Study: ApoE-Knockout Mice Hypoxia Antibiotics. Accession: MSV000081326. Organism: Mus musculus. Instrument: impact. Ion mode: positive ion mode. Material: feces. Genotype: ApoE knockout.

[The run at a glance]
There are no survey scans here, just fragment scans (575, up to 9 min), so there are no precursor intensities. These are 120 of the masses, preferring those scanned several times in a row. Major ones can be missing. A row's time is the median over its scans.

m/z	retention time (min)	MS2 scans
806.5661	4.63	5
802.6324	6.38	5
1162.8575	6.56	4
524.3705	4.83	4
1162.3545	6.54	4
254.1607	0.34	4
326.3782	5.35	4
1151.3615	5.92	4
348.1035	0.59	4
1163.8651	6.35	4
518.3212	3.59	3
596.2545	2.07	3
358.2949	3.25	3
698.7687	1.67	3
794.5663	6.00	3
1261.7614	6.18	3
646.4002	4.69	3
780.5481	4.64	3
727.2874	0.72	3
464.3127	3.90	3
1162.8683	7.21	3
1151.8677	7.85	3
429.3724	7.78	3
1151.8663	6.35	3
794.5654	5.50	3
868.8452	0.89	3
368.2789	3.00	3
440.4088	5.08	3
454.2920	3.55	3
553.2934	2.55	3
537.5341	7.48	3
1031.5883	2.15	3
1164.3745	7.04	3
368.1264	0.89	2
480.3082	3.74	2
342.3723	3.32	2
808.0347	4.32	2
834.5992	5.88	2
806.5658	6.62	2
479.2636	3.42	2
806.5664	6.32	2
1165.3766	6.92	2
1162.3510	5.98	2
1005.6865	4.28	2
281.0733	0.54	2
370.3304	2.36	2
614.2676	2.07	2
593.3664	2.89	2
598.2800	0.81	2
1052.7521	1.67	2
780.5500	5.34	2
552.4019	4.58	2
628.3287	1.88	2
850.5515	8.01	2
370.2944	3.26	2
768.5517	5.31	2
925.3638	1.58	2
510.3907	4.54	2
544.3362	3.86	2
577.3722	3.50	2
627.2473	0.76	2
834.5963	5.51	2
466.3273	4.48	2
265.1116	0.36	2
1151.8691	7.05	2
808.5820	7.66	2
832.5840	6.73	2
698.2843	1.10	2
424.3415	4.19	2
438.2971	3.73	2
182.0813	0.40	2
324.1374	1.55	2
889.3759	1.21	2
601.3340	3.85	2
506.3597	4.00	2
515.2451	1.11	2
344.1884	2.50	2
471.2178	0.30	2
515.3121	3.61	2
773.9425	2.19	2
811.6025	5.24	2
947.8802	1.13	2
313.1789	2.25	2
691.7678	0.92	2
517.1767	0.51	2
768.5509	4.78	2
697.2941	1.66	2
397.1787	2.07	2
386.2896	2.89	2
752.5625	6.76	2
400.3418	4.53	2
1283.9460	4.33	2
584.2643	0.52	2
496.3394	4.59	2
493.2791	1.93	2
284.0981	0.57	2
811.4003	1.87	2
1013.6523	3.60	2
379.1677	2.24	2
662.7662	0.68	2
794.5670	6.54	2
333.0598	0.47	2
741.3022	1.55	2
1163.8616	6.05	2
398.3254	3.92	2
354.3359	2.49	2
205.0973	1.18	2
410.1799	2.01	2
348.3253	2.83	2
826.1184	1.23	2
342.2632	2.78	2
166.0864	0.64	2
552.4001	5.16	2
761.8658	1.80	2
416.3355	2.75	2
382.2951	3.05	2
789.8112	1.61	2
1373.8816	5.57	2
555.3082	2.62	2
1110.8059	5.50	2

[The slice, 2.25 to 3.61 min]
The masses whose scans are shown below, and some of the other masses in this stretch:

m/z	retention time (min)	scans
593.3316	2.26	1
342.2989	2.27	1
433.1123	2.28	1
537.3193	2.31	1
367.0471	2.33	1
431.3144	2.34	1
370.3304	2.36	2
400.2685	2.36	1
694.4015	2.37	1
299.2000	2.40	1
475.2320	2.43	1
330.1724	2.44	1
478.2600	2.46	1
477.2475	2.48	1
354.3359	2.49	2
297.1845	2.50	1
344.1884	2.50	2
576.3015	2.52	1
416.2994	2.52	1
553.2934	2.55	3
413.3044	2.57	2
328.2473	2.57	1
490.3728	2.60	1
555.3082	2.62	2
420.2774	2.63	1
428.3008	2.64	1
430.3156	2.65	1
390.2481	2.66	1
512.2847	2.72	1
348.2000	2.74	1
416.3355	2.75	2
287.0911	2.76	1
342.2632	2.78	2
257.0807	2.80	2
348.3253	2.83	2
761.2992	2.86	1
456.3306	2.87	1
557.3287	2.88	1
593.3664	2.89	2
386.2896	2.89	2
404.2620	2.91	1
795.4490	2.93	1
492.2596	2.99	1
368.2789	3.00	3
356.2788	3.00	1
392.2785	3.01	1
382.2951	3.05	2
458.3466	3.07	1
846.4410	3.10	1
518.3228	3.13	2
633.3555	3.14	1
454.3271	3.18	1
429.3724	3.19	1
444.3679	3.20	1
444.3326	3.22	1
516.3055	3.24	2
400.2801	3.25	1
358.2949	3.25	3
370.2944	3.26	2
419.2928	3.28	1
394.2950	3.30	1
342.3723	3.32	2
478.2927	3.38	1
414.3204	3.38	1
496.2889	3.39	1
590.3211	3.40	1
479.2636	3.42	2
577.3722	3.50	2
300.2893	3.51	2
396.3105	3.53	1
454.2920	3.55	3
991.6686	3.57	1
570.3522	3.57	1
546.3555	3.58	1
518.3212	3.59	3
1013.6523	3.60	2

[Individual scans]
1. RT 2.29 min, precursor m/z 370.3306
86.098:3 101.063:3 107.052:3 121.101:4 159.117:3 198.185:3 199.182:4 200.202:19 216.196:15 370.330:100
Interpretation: Tentative composition C22H44NO3+.

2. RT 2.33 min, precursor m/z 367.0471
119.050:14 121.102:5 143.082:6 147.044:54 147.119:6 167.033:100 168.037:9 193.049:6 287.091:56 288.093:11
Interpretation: Likely formula C16H14O8S ([M+H]+, ion C16H15O8S+). Estimated probability 0.95.
Peaks:
119.050: C8H7O+
147.044: C9H7O2+
167.033: C8H7O4+
193.049: C10H9O4+
287.091: C16H15O5+ loss of SO3

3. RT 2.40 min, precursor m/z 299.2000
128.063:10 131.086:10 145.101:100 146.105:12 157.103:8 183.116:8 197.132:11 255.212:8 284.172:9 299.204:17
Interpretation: The ion is C20H27O2+. A better scan would help confirm this. Estimated probability 0.95.
Peaks:
131.086: C10H11+
145.101: C11H13+
183.116: C14H15+
197.132: C15H17+
255.212: C19H27+ loss of CO2

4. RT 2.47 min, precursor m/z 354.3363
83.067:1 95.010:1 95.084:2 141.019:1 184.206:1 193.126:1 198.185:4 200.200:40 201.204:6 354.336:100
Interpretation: Likely formula C22H43NO2 ([M+H]+, ion C22H44NO2+). A better scan would help confirm this. Estimated probability 0.79.
Peaks:
198.185: C12H24NO+
200.200: C12H26NO+
354.336: C22H44NO2+ precursor

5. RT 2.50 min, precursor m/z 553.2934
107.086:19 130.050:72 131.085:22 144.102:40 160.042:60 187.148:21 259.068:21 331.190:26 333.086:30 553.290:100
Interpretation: Fragments with one fitting formula: 144.102 C7H14NO2+, 131.085 C10H11+, 130.050 C5H8NO3+, 107.086 C8H11+.

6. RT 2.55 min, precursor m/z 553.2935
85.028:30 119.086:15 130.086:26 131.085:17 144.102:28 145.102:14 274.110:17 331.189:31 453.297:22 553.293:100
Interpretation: Fragments with one fitting formula: 144.102 C7H14NO2+, 131.085 C10H11+, 119.086 C9H11+, 85.028 C4H5O2+.

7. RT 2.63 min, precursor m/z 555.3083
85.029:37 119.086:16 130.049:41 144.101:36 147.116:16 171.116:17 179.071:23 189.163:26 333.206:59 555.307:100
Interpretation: Tentative composition C28H47N2O7S+. A better scan would help confirm this. Estimated probability 0.78.
Peaks:
85.029: C4H5O2+
119.086: C9H11+
130.049: C5H8NO3+
147.116: C11H15+
171.116: C13H15+
179.071: C10H11O3+
189.163: C14H21+
333.206: C20H29O4+
555.307: C28H47N2O7S+ precursor

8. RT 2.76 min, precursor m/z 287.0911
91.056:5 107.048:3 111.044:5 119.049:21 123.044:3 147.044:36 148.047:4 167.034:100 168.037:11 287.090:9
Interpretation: Neutral formula C16H14O5 ([M+H]+); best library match Sakuranetin, SMILES COc1cc(O)c2c(c1)OC(c1ccc(O)cc1)CC2=O. Class: Flavonoids.
Peaks:
111.044: C6H7O2+
119.049: C8H7O+
123.044: C7H7O2+
147.044: C9H7O2+
167.034: C8H7O4+
287.090: C16H15O5+ precursor

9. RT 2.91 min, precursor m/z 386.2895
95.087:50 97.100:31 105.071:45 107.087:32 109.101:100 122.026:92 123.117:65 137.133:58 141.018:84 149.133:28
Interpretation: Tentative composition C21H40NO5+.

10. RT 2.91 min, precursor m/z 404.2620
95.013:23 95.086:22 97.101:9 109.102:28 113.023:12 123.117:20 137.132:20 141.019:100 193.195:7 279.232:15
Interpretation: Likely formula C20H34O7 ([M+NH4]+, ion C20H38NO7+). A better scan would help confirm this. Estimated probability 0.72.
Peaks:
95.013: C5H3O2+
95.086: C7H11+
97.101: C7H13+
109.102: C8H13+
113.023: C5H5O3+
123.117: C9H15+
137.132: C10H17+
141.019: C6H5O4+
193.195: C14H25+
279.232: C18H31O2+
Structure candidates for C20H34O7 [M+NH4]+, most likely first:
CCCCCCCCCCCCCC(=O)OCC(O)C1OC(=O)C(O)=C1O (0.29)
CCCCCCCCCCCCOC1=C(O)C(C(O)COC(C)=O)OC1=O (0.04)
something else (0.67)

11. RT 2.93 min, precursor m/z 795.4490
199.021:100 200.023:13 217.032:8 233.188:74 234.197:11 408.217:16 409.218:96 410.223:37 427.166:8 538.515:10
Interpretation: Tentative composition C40H68NaO14+. Estimated probability 0.84.
Peaks:
199.021: C6H8NaO6+
217.032: C6H10NaO7+
233.188: C14H26NaO+
234.197: C16H26O+•
409.218: C20H34NaO7+

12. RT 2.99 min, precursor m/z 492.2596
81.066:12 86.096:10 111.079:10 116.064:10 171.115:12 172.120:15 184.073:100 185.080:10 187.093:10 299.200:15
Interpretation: Fragments with one fitting formula: 86.096 C5H12N+.

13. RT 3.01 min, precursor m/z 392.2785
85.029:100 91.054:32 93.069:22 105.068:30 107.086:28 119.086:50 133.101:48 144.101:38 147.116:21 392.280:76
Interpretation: The ion is C23H38NO4+. A better scan would help confirm this.

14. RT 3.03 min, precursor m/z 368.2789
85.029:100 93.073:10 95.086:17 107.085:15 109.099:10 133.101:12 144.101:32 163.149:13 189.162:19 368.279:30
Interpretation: The ion is C21H38NO4+. A better scan would help confirm this. Estimated probability 0.98.
Peaks:
85.029: C4H5O2+
95.086: C7H11+
107.085: C8H11+
133.101: C10H13+
144.101: C7H14NO2+
368.279: C21H38NO4+ precursor

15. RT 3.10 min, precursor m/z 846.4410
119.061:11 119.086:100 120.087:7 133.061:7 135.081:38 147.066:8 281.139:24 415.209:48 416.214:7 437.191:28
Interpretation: Tentative composition C48H64NO12+. This ion alone may not settle the call. Estimated probability 0.72.
Peaks:
119.086: C9H11+
135.081: C9H11O+
281.139: C15H21O5+
415.209: C24H31O6+
437.191: C33H25O+

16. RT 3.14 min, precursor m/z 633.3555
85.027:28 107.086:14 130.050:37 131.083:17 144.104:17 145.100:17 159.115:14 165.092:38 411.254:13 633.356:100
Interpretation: Fragments with one fitting formula: 145.100 C11H13+, 130.050 C5H8NO3+, 107.086 C8H11+.

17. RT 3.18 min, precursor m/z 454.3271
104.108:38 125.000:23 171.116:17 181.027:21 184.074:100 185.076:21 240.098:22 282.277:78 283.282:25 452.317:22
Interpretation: Tentative composition C22H49NO6P+.

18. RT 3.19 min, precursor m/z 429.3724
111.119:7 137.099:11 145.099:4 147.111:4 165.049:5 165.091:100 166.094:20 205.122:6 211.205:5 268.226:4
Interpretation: The ion is C29H49O2+. A better scan would help confirm this. Estimated probability 0.96.
Peaks:
165.091: C10H13O2+
205.122: C13H17O2+
211.205: C14H27O+

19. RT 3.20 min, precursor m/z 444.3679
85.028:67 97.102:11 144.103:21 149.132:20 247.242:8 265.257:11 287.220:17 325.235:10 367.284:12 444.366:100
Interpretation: The ion is C25H50NO5+. Estimated probability 0.92. Likely class: Fatty Acyls.
Peaks:
85.028: C4H5O2+
97.102: C7H13+
149.132: C11H17+
287.220: C16H31O4+
367.284: C22H39O4+
444.366: C25H50NO5+ precursor

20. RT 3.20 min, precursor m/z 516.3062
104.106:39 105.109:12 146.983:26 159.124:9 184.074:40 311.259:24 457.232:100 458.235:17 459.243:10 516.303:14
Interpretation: Probably LPC 16:1, C24H48NO7P, as [M+Na]+. Estimated probability 0.76.
Peaks:
104.106: C5H14NO+
146.983: C4H4O4P+
311.259: C19H35O3+
457.232: C21H39NaO7P+ loss of C3H9N
516.303: C24H48NNaO7P+ precursor

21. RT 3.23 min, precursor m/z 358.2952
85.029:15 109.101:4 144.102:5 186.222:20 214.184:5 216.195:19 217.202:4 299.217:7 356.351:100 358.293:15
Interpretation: Tentative composition C20H40NO4+. Some main peaks are unassigned, so the spectrum may be mixed.

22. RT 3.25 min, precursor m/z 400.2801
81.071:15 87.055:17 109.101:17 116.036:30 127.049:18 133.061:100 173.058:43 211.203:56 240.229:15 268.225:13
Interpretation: Likely formula C20H37N3O5 ([M+H]+, ion C20H38N3O5+). Estimated probability 0.76. Likely class: Carboxylic acids and derivatives.
Peaks:
87.055: C3H7N2O+
109.101: C8H13+
116.036: C7H4N2+•
127.049: C5H7N2O2+
133.061: C4H9N2O3+
173.058: C9H7N3O+•
Structure candidates for C20H37N3O5 [M+H]+, most likely first:
CCCCCCCCCCCCCC(=O)NCC(=O)NC(CC(N)=O)C(=O)O (0.48)
CCCCCCCCCCCCCC(=O)NCC(=O)NCC(=O)NCC(=O)O (0.04)
something else (0.48)

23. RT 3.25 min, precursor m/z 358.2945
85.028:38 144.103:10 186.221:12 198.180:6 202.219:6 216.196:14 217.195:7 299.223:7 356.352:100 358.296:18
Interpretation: The ion is C20H40NO4+. A better scan would help confirm this. Some main peaks are unassigned, so the spectrum may be mixed.

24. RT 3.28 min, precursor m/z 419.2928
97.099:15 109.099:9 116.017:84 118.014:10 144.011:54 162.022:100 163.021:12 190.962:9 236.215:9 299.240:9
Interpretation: Candidate ion formulas, none certain: C21H43N2O4S+ 0.12.

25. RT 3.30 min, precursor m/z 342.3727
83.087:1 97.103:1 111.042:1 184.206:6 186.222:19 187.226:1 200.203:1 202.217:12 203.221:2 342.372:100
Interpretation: Likely formula C22H48NO ([M]+, ion C22H48NO+). Estimated probability 0.92.
Peaks:
184.206: C12H26N+
186.222: C12H28N+
202.217: C12H28NO+
342.372: C22H48NO+ precursor
Structure candidates for C22H48NO [M]+, most likely first:
CCCCCCCCCC[N+](C)(C)CCCCCCCCCCO (in silico) (0.21)
something else (0.79)

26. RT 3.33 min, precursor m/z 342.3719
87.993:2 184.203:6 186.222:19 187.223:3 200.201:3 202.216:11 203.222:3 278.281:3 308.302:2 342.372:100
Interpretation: Tentative composition C22H48NO+. A better scan would help confirm this. Estimated probability 0.85.
Peaks:
186.222: C12H28N+
200.201: C12H26NO+
202.216: C12H28NO+
342.372: C22H48NO+ precursor

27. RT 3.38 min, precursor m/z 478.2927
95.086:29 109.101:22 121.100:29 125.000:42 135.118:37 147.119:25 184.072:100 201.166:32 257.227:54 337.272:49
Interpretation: Tentative composition C23H45NO7P+. Estimated probability 0.53.
Peaks:
95.086: C7H11+
109.101: C8H13+
121.100: C9H13+
125.000: C2H6O4P+
257.227: C19H29+
337.272: C21H37O3+

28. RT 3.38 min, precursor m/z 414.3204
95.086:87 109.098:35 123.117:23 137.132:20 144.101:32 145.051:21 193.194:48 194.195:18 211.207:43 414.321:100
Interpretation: Tentative composition C23H44NO5+. This ion alone may not settle the call. Estimated probability 0.52.
Peaks:
95.086: C7H11+
123.117: C9H15+
137.132: C10H17+
144.101: C7H14NO2+
193.194: C14H25+
414.321: C23H44NO5+ precursor

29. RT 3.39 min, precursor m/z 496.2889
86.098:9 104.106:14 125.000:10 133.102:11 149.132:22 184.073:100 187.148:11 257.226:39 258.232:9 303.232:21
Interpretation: Fragments with one fitting formula: 149.132 C11H17+.

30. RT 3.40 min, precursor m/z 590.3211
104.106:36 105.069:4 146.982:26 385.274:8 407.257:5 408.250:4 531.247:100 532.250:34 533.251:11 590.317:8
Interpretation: A weak lead: LPC 22:6, C30H50NO7P, [M+Na]+. Estimated probability 0.60.
Peaks:
104.106: C5H14NO+
105.069: C8H9+
146.982: C2H5NaO4P+
385.274: C25H37O3+
531.247: C27H41NaO7P+ loss of C3H9N
590.317: C30H50NNaO7P+ precursor

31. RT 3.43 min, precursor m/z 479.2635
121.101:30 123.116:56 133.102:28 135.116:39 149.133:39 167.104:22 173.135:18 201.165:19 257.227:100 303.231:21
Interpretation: The ion is C26H39O8+. Estimated probability 0.99.
Peaks:
121.101: C9H13+
123.116: C9H15+
135.116: C10H15+
149.133: C11H17+
257.227: C19H29+
303.231: C20H31O2+

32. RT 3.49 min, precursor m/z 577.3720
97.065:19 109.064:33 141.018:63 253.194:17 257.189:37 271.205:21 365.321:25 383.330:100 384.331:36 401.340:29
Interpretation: Likely formula C33H52O8 ([M+H]+, ion C33H53O8+). Estimated probability 0.86. Likely class: Steroids and steroid derivatives.
Peaks:
97.065: C6H9O+
109.064: C7H9O+
141.018: C6H5O4+
253.194: C19H25+
257.189: C18H25O+
271.205: C19H27O+
365.321: C27H41+
383.330: C27H43O+
401.340: C27H45O2+

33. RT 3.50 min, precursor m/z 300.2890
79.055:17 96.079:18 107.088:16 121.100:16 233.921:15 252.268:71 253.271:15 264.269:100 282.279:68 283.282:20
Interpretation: A weak lead: SPB 18:1;O2, C18H37NO2, [M+H]+. Estimated probability 0.58.
Peaks:
121.100: C9H13+
252.268: C17H34N+ loss of CH4O2
264.269: C18H34N+ loss of 2 H2O
282.279: C18H36NO+ loss of H2O

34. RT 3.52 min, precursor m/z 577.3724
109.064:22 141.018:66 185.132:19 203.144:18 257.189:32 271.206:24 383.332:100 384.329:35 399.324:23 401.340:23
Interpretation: Likely formula C33H52O8 ([M+H]+, ion C33H53O8+). Estimated probability 0.81. Likely class: Steroids and steroid derivatives.
Peaks:
109.064: C7H9O+
141.018: C6H5O4+
185.132: C14H17+
257.189: C18H25O+
271.206: C19H27O+
383.332: C27H43O+
399.324: C27H43O2+
401.340: C27H45O2+

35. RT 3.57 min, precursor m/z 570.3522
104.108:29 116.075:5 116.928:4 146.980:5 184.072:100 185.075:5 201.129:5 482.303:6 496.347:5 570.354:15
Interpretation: Tentative composition C30H53NO7P+. Estimated probability 0.76. Likely class: Glycerophospholipids.
Peaks:
104.108: C5H14NO+
184.072: C5H15NO4P+
482.303: C26H45NO5P+ loss of C4H8O2
570.354: C30H53NO7P+ precursor

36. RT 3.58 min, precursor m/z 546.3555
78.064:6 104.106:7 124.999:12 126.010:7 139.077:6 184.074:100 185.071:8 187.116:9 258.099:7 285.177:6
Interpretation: [M+H]+ of LPC 20:3, C28H52NO7P (rule-based lipid annotation). Double-bond position and branching are not determined.
Peaks:
104.106: C5H14NO+
124.999: C2H6O4P+
184.074: C5H15NO4P+

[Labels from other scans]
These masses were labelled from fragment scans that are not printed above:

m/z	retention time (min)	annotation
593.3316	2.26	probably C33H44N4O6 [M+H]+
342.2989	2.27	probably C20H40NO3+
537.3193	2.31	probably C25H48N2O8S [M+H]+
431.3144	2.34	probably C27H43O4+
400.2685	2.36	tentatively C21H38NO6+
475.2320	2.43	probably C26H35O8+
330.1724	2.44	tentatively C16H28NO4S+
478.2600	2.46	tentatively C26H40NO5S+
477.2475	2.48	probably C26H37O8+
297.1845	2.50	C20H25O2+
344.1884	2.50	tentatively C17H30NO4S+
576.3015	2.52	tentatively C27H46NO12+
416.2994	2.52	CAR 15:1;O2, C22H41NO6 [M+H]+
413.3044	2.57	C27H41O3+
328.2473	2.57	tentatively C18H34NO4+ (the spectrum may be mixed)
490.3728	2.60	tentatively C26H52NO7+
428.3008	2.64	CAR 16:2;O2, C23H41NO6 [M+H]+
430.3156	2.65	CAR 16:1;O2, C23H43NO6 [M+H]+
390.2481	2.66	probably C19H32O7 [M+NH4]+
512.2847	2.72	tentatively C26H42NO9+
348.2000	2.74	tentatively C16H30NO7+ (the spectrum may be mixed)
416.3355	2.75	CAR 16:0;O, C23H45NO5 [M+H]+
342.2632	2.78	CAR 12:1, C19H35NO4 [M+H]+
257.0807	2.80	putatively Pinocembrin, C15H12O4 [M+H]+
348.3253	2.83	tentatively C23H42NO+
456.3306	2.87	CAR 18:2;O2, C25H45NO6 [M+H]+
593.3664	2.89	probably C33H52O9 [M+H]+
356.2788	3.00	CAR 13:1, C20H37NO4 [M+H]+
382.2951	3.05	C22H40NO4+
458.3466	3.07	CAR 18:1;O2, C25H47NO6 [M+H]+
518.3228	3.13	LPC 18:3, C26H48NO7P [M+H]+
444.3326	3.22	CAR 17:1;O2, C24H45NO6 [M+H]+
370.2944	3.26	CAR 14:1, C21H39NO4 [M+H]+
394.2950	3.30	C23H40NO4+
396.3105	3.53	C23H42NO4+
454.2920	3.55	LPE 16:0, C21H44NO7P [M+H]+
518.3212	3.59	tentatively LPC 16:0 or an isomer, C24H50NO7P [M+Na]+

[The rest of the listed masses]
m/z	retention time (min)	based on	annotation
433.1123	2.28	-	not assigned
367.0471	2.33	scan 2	probably C16H14O8S [M+H]+
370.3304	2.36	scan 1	tentatively C22H44NO3+
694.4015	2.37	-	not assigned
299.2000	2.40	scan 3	probably C20H27O2+
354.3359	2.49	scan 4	probably C22H43NO2 [M+H]+
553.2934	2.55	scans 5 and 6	not assigned
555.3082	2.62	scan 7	tentatively C28H47N2O7S+
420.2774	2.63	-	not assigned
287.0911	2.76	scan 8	putatively Sakuranetin, C16H14O5 [M+H]+
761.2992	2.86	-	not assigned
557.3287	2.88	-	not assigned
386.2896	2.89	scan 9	tentatively C21H40NO5+
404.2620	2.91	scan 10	probably C20H34O7 [M+NH4]+
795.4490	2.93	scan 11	tentatively C40H68NaO14+
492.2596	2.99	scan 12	not assigned
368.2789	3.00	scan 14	probably C21H38NO4+
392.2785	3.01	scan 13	probably C23H38NO4+
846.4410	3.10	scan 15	tentatively C48H64NO12+
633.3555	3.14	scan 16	not assigned
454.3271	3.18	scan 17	tentatively C22H49NO6P+
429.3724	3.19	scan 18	probably C29H49O2+
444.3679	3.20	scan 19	C25H50NO5+
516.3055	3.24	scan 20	likely LPC 16:1, C24H48NO7P [M+Na]+
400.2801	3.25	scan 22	probably C20H37N3O5 [M+H]+
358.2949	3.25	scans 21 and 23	tentatively C20H40NO4+ (the spectrum may be mixed)
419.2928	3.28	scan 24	not assigned
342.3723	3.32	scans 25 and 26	probably C22H48NO [M]+
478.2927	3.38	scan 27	tentatively C23H45NO7P+
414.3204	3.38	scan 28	tentatively C23H44NO5+
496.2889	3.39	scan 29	not assigned
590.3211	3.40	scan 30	tentatively LPC 22:6, C30H50NO7P [M+Na]+
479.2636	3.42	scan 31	C26H39O8+
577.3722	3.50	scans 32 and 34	probably C33H52O8 [M+H]+
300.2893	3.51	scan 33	tentatively SPB 18:1;O2, C18H37NO2 [M+H]+
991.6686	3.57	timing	probably [2M+H]+ of the molecule that gives 518.3212 (tentatively LPC 16:0 or an isomer)
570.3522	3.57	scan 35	tentatively C30H53NO7P+
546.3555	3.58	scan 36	LPC 20:3, C28H52NO7P [M+H]+
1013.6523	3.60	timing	probably [2M+Na]+ of the molecule that gives 518.3212 (tentatively LPC 16:0 or an isomer)

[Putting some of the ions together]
- At 3.59 min, 3 masses probably come from one molecule, tentatively LPC 16:0 or an isomer (C24H50NO7P): 518.3212 [M+Na]+, 991.6686 [2M+H]+ and 1013.6523 [2M+Na]+.